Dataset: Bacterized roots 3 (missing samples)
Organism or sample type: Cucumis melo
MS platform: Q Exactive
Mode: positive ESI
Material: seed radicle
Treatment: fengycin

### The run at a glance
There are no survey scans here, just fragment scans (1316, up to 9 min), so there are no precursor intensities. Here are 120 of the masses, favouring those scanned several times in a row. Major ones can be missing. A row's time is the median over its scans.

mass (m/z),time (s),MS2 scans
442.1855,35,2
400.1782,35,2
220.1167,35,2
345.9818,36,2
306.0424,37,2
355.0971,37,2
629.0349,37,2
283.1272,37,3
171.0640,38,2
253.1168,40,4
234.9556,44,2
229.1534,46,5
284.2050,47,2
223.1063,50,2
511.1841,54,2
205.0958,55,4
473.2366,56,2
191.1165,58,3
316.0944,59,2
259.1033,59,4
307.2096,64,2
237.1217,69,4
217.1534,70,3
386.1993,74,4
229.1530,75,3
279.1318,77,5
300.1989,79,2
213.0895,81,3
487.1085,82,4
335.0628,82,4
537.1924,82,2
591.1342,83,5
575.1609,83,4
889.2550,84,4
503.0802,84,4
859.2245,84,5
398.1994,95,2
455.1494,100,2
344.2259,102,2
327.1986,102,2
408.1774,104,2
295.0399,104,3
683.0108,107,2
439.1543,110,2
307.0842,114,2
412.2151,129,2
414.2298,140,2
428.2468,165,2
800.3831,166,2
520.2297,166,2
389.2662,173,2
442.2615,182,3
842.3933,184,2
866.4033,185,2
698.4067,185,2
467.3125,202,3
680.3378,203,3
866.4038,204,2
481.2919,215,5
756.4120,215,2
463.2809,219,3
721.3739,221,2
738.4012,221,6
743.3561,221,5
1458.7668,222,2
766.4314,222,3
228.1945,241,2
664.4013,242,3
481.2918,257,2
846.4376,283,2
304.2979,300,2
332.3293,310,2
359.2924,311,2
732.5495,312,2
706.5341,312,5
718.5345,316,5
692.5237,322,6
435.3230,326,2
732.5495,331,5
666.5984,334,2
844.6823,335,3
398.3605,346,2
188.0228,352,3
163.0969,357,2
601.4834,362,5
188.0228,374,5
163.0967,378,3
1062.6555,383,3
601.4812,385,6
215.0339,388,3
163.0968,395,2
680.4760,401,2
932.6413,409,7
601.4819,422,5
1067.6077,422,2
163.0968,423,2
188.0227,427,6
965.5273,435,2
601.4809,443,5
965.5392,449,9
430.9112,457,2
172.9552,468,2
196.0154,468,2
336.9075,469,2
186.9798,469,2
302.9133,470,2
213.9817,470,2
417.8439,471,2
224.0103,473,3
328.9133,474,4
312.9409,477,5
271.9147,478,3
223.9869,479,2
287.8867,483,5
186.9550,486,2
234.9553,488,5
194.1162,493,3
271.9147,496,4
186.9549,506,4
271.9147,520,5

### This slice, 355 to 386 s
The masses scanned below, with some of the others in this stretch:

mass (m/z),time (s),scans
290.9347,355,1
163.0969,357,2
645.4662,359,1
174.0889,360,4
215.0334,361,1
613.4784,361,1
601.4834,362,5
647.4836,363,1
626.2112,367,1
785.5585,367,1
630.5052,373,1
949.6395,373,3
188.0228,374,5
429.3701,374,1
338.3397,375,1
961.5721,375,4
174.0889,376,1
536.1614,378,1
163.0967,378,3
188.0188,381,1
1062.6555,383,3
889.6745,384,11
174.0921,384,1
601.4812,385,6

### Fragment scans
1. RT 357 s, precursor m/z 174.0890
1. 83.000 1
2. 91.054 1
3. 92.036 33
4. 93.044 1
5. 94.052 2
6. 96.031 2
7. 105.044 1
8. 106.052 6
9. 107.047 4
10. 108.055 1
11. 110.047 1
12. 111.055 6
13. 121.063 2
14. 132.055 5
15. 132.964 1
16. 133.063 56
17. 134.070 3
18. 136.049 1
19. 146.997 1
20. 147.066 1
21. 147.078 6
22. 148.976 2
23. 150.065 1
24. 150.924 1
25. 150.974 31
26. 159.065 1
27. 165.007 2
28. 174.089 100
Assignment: Neutral losses: HCN to 147.078. By mass alone: 132.055 C7H6N3+.

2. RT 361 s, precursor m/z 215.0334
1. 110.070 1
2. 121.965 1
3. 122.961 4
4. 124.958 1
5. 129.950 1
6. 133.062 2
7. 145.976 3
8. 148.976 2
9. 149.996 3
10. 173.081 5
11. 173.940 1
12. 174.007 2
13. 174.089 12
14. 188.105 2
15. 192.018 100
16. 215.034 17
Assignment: Reads as iron adduct ion (FeC6H13N3O2+).

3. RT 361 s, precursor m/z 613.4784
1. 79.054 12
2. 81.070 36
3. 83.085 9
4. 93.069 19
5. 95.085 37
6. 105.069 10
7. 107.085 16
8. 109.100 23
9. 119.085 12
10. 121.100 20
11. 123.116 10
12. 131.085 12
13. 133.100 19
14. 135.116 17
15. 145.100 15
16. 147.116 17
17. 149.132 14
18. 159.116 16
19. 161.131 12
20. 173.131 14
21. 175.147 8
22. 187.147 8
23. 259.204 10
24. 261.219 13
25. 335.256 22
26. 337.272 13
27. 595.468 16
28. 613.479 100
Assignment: Ion formula C39H65O5+; adduct and structure open. Likely class: Glycerolipids.
Peaks: 79.054 = C6H7+; 81.070 = C6H9+; 83.085 = C6H11+; 93.069 = C7H9+; 95.085 = C7H11+; 105.069 = C8H9+; 107.085 = C8H11+; 109.100 = C8H13+; 119.085 = C9H11+; 121.100 = C9H13+; 123.116 = C9H15+; 131.085 = C10H11+; 133.100 = C10H13+; 135.116 = C10H15+; 145.100 = C11H13+; 147.116 = C11H15+; 149.132 = C11H17+; 159.116 = C12H15+; 161.131 = C12H17+; 173.131 = C13H17+; 175.147 = C13H19+; 187.147 = C14H19+; 259.204 = C18H27O+; 261.219 = C18H29O+; 335.256 = C21H35O3+; 337.272 = C21H37O3+; 595.468 = C39H63O4+; 613.479 = precursor

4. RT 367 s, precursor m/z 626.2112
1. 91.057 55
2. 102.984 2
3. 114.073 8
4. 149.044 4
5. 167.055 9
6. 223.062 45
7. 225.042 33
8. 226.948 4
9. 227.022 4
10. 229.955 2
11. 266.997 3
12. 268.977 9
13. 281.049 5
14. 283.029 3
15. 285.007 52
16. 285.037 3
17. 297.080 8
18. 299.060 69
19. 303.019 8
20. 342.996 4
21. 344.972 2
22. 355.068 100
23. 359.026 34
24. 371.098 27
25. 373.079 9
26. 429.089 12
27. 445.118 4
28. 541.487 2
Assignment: Likely siloxane background ion.

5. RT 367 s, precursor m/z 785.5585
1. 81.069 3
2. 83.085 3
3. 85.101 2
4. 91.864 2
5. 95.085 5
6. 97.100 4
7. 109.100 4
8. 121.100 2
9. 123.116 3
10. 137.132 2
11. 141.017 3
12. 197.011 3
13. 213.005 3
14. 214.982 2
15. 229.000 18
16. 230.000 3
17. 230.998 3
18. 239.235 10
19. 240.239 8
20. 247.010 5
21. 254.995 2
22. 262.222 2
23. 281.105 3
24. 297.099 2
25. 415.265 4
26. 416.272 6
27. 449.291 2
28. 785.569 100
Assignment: By mass alone: 137.132 C10H17+, 123.116 C9H15+, 121.100 C9H13+, 109.100 C8H13+, 97.100 C7H13+, 95.085 C7H11+, 85.101 C6H13+, 83.085 C6H11+, 81.069 C6H9+.

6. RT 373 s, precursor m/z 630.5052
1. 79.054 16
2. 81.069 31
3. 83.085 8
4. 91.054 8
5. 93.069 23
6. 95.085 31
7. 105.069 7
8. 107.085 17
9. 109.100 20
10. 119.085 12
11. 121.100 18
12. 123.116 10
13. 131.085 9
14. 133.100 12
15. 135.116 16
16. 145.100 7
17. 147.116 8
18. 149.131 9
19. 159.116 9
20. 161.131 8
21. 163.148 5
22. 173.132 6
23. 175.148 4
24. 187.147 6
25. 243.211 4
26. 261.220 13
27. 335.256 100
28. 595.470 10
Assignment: Lipid: DG 18:3_18:3 (C39H64O5, [M+NH4]+).
Peaks: 79.054 = C6H7+; 81.069 = C6H9+; 83.085 = C6H11+; 91.054 = C7H7+; 93.069 = C7H9+; 95.085 = C7H11+; 105.069 = C8H9+; 107.085 = C8H11+; 109.100 = C8H13+; 119.085 = C9H11+; 121.100 = C9H13+; 123.116 = C9H15+; 131.085 = C10H11+; 133.100 = C10H13+; 135.116 = C10H15+; 145.100 = C11H13+; 147.116 = C11H15+; 149.131 = C11H17+; 159.116 = C12H15+; 161.131 = C12H17+; 163.148 = C12H19+; 173.132 = C13H17+; 175.148 = C13H19+; 187.147 = C14H19+; 261.220 = C18H29O+; 335.256 = C21H35O3+; 595.470 = C39H63O4+

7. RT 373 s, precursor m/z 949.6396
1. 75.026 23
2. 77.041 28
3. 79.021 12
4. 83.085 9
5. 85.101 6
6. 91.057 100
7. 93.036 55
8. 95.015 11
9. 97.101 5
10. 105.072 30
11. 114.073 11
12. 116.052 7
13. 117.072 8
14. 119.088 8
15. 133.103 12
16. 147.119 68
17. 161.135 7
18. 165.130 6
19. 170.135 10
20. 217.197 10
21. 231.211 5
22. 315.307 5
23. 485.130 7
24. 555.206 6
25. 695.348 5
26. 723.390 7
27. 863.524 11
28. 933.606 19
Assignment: By mass alone: 97.101 C7H13+, 85.101 C6H13+, 83.085 C6H11+.

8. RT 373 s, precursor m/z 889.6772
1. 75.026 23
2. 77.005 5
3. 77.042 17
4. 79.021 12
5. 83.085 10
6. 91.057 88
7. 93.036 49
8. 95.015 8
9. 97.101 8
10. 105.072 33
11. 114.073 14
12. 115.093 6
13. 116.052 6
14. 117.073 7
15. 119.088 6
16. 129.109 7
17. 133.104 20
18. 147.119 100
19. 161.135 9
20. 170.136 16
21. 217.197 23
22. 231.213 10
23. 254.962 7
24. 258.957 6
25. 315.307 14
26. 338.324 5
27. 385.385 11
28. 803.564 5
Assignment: By mass alone: 97.101 C7H13+, 83.085 C6H11+.

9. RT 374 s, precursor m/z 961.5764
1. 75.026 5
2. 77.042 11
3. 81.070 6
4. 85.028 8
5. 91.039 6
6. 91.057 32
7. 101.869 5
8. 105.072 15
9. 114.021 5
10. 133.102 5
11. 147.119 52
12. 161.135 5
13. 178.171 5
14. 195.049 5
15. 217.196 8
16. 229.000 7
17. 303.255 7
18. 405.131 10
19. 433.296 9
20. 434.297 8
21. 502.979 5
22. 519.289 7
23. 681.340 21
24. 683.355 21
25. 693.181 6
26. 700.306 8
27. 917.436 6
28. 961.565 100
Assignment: By mass alone: 91.039 C3H7O3+, 85.028 C4H5O2+, 81.070 C6H9+.

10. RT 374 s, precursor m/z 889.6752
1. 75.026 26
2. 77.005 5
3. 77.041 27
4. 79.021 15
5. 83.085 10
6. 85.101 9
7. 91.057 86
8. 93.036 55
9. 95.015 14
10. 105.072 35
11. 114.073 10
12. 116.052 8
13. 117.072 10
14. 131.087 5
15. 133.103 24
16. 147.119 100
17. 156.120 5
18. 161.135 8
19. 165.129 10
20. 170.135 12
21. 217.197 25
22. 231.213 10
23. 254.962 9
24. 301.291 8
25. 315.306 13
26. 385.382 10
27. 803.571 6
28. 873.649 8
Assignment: By mass alone: 85.101 C6H13+, 83.085 C6H11+.

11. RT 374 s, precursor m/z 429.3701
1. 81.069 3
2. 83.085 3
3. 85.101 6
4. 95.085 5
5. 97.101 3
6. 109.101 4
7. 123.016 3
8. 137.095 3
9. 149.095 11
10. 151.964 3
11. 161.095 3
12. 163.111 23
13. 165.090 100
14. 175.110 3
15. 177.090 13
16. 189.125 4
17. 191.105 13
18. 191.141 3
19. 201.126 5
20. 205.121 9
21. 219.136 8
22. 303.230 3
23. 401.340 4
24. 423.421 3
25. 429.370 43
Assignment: Ion formula C29H49O2+; adduct and structure open.
Peaks: 85.101 = C6H13+; 95.085 = C7H11+; 149.095 = C10H13O+; 163.111 = C11H15O+; 165.090 = C10H13O2+; 177.090 = C11H13O2+; 191.105 = C12H15O2+; 201.126 = C14H17O+; 205.121 = C13H17O2+; 219.136 = C14H19O2+; 429.370 = precursor

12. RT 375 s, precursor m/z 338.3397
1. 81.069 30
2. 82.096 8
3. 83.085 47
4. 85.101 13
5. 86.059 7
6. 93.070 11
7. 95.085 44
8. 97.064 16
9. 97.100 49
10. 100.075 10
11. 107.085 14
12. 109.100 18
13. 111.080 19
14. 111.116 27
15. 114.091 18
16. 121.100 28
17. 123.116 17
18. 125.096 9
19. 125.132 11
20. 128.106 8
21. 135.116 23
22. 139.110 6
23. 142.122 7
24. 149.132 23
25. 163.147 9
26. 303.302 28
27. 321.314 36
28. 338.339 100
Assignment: C22H44NO+; most likely C22H43NO as [M+H]+. No structure assigned. Likely class: Fatty Acyls.
Peaks: 81.069 = C6H9+; 83.085 = C6H11+; 85.101 = C6H13+; 86.059 = C4H8NO+; 93.070 = C7H9+; 95.085 = C7H11+; 97.064 = C6H9O+; 97.100 = C7H13+; 100.075 = C5H10NO+; 107.085 = C8H11+; 109.100 = C8H13+; 111.080 = C7H11O+; 111.116 = C8H15+; 114.091 = C6H12NO+; 121.100 = C9H13+; 123.116 = C9H15+; 125.096 = C8H13O+; 125.132 = C9H17+; 128.106 = C7H14NO+; 135.116 = C10H15+; 139.110 = C9H15O+; 142.122 = C8H16NO+; 149.132 = C11H17+; 163.147 = C12H19+; 303.302 = C22H39+; 321.314 = C22H41O+; 338.339 = precursor

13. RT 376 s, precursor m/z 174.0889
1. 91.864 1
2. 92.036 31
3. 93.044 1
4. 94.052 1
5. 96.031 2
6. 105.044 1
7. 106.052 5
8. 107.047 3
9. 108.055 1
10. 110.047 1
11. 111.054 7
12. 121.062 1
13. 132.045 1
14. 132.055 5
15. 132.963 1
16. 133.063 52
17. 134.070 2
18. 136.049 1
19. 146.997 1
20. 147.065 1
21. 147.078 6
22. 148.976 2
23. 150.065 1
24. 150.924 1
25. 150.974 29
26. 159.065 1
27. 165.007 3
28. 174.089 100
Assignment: Neutral losses: HCN to 147.078. By mass alone: 132.055 C7H6N3+.

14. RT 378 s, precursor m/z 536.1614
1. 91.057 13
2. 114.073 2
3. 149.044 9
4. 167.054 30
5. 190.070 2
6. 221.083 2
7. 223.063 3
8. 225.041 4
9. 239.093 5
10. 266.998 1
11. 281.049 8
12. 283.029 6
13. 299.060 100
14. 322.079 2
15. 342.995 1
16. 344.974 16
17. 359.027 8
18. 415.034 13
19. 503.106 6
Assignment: Likely siloxane background ion.

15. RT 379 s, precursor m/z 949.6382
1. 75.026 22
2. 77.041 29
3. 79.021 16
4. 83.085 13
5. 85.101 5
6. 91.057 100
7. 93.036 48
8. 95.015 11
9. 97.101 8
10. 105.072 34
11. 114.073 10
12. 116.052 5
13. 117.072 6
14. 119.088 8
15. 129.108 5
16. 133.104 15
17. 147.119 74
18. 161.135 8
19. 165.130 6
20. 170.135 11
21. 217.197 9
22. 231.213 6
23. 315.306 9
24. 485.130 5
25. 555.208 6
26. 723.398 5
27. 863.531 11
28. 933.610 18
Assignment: By mass alone: 97.101 C7H13+, 85.101 C6H13+, 83.085 C6H11+.

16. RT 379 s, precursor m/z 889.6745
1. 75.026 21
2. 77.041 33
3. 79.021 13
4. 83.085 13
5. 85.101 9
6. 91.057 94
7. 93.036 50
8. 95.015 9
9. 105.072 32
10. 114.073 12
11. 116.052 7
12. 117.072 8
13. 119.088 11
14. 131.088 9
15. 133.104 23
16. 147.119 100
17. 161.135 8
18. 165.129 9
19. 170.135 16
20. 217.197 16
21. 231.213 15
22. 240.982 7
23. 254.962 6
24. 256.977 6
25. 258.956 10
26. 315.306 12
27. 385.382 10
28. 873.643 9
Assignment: By mass alone: 85.101 C6H13+, 83.085 C6H11+.

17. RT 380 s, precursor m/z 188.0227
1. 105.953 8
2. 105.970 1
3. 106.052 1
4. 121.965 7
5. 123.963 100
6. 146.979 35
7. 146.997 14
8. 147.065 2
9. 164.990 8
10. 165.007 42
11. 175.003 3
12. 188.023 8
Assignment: Reads as iron adduct ion (FeC5H12N2O2+).

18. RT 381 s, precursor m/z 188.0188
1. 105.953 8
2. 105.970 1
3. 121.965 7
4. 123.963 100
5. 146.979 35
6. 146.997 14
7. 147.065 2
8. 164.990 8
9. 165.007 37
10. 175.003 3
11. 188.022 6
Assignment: Likely inorganic or metal-containing ion.

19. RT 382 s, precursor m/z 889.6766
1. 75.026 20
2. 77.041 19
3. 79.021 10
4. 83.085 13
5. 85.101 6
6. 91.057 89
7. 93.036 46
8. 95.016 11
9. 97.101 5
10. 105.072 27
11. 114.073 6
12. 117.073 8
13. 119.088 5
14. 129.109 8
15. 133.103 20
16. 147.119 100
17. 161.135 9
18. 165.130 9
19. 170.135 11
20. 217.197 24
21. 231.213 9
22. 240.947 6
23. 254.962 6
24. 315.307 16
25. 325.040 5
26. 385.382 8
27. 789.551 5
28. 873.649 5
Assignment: By mass alone: 85.101 C6H13+, 83.085 C6H11+.

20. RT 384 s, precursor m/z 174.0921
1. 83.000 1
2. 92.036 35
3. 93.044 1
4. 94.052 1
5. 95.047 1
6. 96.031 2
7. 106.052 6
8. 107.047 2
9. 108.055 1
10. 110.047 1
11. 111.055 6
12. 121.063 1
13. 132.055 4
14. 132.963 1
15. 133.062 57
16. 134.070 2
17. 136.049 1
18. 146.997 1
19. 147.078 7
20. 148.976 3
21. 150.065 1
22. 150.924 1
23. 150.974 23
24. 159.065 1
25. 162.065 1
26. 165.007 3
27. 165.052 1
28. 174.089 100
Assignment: No confident match or formula.

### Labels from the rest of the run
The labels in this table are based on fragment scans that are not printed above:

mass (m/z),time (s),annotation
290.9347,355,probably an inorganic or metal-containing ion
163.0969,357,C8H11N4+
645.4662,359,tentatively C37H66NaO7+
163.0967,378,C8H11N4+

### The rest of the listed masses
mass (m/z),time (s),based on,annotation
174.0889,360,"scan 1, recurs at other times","unknown (perhaps background, or a peak's tail)"
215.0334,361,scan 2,probably an iron adduct ion
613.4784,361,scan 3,C39H65O5+
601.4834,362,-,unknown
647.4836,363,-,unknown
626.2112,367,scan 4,probably a siloxane background ion
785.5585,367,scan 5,unknown
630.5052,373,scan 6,"DG 18:3_18:3, C39H64O5 [M+NH4]+"
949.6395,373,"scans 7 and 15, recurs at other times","unknown (perhaps background, or a peak's tail)"
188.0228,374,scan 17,probably an iron adduct ion
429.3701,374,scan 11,C29H49O2+
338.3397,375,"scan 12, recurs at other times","probably C22H43NO [M+H]+ (perhaps background, or a peak's tail)"
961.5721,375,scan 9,unknown
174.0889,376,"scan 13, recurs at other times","unknown (perhaps background, or a peak's tail)"
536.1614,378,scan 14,probably a siloxane background ion
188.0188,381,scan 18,probably an inorganic or metal-containing ion
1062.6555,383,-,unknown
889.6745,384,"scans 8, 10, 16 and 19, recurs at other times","unknown (perhaps background, or a peak's tail)"
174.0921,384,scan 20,unknown
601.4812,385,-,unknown